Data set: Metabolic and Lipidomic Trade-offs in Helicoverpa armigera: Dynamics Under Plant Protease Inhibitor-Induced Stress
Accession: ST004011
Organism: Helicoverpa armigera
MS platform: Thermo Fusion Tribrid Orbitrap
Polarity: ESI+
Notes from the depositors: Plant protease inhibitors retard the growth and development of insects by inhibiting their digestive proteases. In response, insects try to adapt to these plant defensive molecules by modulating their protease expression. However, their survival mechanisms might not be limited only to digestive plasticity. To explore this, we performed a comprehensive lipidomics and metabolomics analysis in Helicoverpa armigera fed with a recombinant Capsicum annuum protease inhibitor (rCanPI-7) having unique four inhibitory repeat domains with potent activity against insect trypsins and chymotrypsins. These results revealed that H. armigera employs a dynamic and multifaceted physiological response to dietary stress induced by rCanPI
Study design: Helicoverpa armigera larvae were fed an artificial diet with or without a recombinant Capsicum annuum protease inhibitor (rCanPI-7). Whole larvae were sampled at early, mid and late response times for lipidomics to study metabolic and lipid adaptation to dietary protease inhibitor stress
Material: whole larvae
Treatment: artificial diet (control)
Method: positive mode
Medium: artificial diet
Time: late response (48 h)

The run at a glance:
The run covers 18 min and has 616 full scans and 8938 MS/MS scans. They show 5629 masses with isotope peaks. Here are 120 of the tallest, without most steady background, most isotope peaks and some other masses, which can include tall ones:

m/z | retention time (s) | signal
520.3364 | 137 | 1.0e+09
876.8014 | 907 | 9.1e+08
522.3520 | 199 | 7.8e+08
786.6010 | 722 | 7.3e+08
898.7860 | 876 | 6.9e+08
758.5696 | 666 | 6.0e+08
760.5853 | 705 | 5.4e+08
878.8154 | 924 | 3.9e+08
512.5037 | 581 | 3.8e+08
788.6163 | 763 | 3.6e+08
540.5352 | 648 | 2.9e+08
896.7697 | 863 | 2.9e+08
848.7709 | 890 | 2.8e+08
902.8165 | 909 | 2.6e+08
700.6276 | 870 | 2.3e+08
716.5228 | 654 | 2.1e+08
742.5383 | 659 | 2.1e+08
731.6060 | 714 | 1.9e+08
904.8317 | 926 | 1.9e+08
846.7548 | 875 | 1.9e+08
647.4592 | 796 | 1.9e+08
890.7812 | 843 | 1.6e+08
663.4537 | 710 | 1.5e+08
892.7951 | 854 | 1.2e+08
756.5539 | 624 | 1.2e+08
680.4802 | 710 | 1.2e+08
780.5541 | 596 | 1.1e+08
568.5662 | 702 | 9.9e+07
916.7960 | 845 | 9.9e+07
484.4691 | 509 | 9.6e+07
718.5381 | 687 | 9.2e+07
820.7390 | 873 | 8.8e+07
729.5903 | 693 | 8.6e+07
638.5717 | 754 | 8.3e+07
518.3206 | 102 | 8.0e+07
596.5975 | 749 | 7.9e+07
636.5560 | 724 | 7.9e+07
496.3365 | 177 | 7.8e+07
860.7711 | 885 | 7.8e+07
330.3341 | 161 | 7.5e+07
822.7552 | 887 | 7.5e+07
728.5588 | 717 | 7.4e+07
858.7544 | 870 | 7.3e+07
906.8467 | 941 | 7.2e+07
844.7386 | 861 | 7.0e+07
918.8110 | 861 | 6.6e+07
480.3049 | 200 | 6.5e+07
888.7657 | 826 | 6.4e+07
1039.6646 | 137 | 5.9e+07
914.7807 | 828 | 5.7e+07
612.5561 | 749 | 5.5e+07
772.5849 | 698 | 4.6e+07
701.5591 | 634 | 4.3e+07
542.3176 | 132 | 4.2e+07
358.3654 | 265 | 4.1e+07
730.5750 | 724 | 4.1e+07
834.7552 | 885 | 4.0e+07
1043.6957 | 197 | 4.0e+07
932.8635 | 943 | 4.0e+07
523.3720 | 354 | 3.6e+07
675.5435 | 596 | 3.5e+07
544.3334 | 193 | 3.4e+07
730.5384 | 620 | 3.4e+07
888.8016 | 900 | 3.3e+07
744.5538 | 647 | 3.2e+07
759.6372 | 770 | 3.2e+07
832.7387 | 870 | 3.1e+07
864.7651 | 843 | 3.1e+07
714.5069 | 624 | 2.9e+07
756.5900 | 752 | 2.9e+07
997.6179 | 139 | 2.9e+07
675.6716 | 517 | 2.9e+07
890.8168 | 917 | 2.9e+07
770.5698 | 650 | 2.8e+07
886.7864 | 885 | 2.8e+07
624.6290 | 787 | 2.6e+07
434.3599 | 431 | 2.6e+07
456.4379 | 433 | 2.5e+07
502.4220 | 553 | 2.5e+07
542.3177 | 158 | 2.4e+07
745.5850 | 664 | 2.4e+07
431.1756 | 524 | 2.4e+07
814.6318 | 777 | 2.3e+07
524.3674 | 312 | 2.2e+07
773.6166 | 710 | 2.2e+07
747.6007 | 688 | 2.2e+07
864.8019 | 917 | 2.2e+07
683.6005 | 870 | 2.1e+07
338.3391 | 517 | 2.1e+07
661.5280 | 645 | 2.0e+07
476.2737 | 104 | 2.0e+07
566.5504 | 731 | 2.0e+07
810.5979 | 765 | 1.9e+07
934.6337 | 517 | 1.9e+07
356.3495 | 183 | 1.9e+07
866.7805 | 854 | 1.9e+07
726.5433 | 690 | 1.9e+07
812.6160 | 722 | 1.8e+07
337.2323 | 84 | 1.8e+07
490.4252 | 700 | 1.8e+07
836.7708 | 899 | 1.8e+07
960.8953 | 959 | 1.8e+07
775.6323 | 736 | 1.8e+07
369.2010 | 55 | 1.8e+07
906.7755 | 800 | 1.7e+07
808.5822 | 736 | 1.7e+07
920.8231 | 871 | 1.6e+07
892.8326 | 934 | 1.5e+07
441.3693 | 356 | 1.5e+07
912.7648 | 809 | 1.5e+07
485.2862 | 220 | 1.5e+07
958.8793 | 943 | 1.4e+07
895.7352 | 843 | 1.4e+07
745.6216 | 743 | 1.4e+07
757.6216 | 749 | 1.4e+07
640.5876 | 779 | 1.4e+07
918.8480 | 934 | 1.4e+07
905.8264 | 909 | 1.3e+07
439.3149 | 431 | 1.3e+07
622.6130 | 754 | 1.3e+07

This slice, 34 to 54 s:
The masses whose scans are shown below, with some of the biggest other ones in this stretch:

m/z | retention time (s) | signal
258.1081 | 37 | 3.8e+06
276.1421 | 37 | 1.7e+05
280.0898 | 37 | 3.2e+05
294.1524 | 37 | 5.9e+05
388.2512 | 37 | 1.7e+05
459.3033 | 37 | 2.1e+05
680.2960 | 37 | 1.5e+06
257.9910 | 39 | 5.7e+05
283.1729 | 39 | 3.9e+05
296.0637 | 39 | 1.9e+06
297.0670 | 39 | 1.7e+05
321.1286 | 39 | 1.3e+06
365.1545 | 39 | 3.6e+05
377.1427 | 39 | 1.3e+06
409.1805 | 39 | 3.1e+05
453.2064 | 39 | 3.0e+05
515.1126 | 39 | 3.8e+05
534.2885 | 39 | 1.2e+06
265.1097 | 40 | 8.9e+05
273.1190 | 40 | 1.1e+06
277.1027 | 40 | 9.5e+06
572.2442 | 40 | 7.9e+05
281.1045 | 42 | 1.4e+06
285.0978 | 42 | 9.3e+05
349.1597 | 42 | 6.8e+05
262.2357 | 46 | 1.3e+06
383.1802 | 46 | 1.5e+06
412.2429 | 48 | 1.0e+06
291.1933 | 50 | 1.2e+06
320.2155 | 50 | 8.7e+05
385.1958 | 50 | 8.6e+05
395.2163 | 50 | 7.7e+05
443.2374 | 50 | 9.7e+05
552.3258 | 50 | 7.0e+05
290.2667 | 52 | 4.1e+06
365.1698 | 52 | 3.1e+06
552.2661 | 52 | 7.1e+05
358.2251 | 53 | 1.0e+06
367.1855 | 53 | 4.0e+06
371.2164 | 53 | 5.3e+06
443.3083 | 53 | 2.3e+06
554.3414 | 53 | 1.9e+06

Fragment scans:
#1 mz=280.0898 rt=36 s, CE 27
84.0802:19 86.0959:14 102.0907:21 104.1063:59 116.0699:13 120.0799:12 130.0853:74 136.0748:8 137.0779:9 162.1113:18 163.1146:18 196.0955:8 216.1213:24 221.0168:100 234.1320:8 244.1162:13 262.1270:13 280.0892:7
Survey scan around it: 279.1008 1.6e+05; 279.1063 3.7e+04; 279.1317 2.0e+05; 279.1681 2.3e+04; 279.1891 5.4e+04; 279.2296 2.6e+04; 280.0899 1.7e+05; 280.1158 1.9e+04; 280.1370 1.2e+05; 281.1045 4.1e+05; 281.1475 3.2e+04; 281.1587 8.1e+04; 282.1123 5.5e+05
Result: [M+Na]+ of C8H20NO6P; probably Glycero-3-phosphocholine, C[N+](C)(C)CCOP(=O)([O-])OCC(O)CO or a near isomer.
Ranked candidates for C8H20NO6P [M+Na]+: Glycero-3-phosphocholine, C[N+](C)(C)CCOP(=O)([O-])OCC(O)CO 36%; beta-glycerylphosphocholine, C[N+](C)(C)CCOP(=O)([O-])OC(CO)CO 7%; none of these 57%

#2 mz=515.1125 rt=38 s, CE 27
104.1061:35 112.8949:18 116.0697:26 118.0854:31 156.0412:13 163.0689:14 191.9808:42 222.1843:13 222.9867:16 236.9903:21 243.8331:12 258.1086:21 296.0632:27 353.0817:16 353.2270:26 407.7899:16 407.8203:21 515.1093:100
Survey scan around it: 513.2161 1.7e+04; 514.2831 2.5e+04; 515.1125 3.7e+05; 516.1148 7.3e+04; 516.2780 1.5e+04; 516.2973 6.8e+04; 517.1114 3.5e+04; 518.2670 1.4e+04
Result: Ion formula probably C20H28KO13+. Another ion of the same compound would help confirm this.

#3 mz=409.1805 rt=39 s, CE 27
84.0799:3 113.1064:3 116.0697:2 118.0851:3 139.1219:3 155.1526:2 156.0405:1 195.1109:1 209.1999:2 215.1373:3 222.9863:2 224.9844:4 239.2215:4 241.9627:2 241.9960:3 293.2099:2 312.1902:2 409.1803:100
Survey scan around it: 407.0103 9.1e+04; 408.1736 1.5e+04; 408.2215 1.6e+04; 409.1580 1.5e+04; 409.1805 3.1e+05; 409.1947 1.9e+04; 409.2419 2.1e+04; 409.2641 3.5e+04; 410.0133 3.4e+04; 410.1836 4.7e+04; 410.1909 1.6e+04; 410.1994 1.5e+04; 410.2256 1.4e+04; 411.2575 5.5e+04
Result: By mass alone: 139.1219 C8H15N2+, 118.0851 C5H12NO2+, 116.0697 C5H10NO2+, 113.1064 C6H13N2+, 84.0799 C5H10N+.

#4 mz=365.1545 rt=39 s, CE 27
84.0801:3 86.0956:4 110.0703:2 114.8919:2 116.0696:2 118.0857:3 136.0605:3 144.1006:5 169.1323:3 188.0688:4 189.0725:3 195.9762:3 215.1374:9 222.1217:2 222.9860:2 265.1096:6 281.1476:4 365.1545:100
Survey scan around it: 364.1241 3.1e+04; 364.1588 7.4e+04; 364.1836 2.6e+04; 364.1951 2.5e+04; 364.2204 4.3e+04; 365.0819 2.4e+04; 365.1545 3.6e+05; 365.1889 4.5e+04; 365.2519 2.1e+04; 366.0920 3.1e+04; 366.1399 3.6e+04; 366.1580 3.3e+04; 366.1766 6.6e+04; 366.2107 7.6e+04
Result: By mass alone: 118.0857 C5H12NO2+, 116.0696 C5H10NO2+, 86.0956 C5H12N+, 84.0801 C5H10N+.

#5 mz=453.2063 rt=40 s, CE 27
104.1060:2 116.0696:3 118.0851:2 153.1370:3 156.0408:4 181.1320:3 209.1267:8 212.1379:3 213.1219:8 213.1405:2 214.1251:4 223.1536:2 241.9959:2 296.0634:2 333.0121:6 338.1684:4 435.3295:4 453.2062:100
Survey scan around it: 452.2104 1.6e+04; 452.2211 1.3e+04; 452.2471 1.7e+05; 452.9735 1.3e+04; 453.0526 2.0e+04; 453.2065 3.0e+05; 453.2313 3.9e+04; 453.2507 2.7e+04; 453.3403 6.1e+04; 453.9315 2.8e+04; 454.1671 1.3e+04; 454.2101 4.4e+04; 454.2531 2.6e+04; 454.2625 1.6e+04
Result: By mass alone: 118.0851 C5H12NO2+, 116.0696 C5H10NO2+, 104.1060 C5H14NO+.

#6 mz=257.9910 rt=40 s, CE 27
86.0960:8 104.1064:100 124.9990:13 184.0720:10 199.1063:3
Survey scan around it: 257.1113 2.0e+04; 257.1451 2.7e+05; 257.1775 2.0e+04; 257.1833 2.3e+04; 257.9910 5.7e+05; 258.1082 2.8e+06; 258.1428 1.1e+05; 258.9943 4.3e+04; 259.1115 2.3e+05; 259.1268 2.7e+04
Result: No confident match or formula. The spectrum may be mixed.

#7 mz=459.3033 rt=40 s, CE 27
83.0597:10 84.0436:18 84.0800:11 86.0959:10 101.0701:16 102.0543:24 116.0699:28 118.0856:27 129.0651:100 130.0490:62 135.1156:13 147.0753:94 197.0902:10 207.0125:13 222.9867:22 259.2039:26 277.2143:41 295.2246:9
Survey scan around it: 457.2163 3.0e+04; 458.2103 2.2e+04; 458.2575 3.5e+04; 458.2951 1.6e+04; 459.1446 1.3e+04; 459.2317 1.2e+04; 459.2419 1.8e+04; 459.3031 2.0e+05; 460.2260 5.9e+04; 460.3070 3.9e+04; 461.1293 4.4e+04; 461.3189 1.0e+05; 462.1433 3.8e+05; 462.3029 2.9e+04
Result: Ion C23H43N2O7+, likely [M+H]+ of C23H42N2O7; structure open. Likely class: Carboxylic acids and derivatives.

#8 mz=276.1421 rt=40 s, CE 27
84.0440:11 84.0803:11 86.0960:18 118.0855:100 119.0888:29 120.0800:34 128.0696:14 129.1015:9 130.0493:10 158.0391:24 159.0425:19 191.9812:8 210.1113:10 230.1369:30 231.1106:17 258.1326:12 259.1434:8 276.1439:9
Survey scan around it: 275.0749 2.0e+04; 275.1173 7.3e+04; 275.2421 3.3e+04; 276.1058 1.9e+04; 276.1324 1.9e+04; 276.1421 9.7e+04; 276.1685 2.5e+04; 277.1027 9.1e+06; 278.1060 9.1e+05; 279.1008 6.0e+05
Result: Ion formula probably C12H22NO6+. This spectrum alone may not be enough to confirm it. The spectrum may be mixed.

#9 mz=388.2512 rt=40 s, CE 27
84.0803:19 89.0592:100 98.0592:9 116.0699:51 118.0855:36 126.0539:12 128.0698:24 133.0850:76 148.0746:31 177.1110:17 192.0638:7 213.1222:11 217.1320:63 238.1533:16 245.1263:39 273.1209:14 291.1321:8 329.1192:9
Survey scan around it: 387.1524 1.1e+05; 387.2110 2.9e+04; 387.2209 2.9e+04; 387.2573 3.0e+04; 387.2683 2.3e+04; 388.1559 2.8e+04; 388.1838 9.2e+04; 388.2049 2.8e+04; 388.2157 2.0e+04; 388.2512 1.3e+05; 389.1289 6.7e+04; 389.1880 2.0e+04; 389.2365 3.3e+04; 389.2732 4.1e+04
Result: Composition C16H38NO9+; not identified further. Likely class: Organooxygen compounds. A better scan would help confirm this. The spectrum may be mixed.

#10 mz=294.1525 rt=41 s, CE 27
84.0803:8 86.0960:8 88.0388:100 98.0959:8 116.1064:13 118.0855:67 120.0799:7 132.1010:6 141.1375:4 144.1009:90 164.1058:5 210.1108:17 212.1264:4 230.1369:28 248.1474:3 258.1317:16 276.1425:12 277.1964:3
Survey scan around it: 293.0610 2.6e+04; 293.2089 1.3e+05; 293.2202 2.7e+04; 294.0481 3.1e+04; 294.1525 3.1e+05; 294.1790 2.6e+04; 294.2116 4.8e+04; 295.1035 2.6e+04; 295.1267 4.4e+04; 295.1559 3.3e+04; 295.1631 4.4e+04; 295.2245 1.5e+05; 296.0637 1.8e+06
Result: Ion C12H24NO7+, likely [M+H]+ of C12H23NO7; structure open. Likely class: Carboxylic acids and derivatives.

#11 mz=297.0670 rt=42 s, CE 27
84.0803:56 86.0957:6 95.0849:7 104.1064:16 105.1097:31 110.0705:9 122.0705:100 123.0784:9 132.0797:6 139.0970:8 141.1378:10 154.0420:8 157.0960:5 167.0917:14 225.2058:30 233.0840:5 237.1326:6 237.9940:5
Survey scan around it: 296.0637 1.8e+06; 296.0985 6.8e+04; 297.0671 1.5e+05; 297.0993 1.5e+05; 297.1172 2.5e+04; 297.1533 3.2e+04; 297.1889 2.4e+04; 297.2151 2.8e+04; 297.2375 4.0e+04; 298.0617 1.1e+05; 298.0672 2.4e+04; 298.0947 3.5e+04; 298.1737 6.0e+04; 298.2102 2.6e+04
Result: By mass alone: 132.0797 C9H10N+, 95.0849 C7H11+, 86.0957 C5H12N+, 84.0803 C5H10N+. The spectrum may be mixed.

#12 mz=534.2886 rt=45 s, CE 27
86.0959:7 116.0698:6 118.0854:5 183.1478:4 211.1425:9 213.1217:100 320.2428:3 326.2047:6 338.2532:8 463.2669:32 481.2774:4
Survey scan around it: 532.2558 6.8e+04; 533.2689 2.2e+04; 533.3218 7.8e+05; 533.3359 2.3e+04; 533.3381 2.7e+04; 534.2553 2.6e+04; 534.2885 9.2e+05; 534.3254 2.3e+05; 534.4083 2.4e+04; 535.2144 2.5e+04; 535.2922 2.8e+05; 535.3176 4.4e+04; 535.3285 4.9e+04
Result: Ion C26H40N5O7+, likely [M+H]+ of C26H39N5O7; structure open. A better scan would help confirm this.

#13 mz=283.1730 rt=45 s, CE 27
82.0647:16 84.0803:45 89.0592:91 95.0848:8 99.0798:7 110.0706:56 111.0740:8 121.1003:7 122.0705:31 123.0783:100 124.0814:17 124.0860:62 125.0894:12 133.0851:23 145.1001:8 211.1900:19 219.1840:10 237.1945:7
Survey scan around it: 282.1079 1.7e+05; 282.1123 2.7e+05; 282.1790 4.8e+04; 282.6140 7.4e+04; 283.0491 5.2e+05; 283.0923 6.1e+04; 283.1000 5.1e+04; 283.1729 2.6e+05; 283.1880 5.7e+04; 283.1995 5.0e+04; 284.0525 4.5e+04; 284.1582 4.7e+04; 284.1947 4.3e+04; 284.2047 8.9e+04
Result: By mass alone: 121.1003 C9H13+, 95.0848 C7H11+, 89.0592 C4H9O2+, 84.0803 C5H10N+, 82.0647 C5H8N+. The spectrum may be mixed.

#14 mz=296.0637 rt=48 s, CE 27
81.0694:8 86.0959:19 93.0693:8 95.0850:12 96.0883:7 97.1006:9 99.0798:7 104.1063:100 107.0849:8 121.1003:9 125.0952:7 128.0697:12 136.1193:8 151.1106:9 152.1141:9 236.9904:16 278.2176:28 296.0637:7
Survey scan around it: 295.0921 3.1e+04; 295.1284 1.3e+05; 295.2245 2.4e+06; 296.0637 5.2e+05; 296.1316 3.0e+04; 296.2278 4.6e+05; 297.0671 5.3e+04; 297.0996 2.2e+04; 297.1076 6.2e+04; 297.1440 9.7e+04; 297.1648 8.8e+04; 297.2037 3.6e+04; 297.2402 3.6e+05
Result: This mass peaks at the same time as that of scan 1, and together they fit one molecule, C8H20NO6P, as [M+Na]+ there and [M+K]+ here. Likely Glycero-3-phosphocholine, C[N+](C)(C)CCOP(=O)([O-])OCC(O)CO (C8H20NO6P, [M+K]+). Another ion of the same compound would help confirm this. The spectrum may be mixed.

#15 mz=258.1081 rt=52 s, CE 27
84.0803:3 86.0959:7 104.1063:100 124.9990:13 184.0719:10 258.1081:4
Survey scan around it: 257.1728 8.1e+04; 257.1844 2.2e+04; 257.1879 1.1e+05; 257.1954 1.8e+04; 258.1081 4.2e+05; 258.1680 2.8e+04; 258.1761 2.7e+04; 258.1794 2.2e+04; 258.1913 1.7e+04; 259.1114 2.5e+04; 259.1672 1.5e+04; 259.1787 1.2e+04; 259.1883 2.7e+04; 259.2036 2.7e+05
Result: This mass peaks at the same time as that of scan 1, and the two masses fit one molecule, C8H20NO6P, as [M+Na]+ there and [M+H]+ here. From this scan alone: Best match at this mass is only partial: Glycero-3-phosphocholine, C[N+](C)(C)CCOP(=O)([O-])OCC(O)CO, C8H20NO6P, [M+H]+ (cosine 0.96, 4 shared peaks). Formula candidates: C10H16N3O5+ 0.70; C8H21NO6P+ 0.16. The first would be C10H15N3O5 as [M+H]+. By mass alone: 104.1063 C5H14NO+, 86.0959 C5H12N+.

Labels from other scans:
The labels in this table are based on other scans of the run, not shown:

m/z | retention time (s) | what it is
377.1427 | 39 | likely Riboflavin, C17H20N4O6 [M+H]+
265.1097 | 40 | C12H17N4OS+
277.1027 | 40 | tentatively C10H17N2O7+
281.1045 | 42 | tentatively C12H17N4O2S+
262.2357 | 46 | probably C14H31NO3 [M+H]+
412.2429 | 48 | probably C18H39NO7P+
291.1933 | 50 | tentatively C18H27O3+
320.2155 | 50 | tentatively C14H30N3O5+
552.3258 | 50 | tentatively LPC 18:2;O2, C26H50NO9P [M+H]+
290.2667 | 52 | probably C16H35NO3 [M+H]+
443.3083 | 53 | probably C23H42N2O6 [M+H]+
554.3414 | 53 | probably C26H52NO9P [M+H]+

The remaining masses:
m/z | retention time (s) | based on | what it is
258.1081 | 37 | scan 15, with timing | probably [M+H]+ of the molecule that gives 296.0637 (likely Glycero-3-phosphocholine)
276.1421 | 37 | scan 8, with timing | probably [M+H-H2O]+ of the molecule that gives 294.1524 (C12H23NO7)
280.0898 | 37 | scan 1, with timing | probably [M+Na]+ of the molecule that gives 296.0637 (likely Glycero-3-phosphocholine)
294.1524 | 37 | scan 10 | probably C12H23NO7 [M+H]+
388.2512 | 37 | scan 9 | probably C16H38NO9+ (the spectrum may be mixed)
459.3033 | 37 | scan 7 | probably C23H42N2O7 [M+H]+
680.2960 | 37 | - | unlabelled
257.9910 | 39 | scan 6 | unlabelled
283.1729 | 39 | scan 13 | unlabelled
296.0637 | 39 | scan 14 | likely Glycero-3-phosphocholine, C8H20NO6P [M+K]+ (the spectrum may be mixed)
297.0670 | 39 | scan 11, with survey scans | probably an isotope peak of 296.0637
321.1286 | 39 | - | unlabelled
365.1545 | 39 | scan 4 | unlabelled
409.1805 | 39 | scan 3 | unlabelled
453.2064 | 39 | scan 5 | unlabelled
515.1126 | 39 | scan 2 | tentatively C20H28KO13+
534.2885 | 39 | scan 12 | probably C26H39N5O7 [M+H]+
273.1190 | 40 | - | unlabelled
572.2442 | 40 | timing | probably [M+K]+ of the molecule that gives 534.2885 (C26H39N5O7)
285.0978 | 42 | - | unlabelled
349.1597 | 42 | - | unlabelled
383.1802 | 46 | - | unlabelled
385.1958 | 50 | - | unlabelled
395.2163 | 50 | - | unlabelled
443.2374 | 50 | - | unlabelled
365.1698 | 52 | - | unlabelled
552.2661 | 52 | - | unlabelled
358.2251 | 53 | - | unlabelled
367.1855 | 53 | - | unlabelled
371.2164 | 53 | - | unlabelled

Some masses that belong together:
- At 37 s, 2 masses probably come from one molecule, C12H23NO7: 294.1524 [M+H]+ and 276.1421 [M+H-H2O]+.
- At 39 s, 3 masses probably come from one molecule, likely Glycero-3-phosphocholine (C8H20NO6P): 296.0637 [M+K]+, 258.1081 [M+H]+ and 280.0898 [M+Na]+.
- At 39 s, 2 masses probably come from one molecule, C26H39N5O7: 534.2885 [M+H]+ and 572.2442 [M+K]+.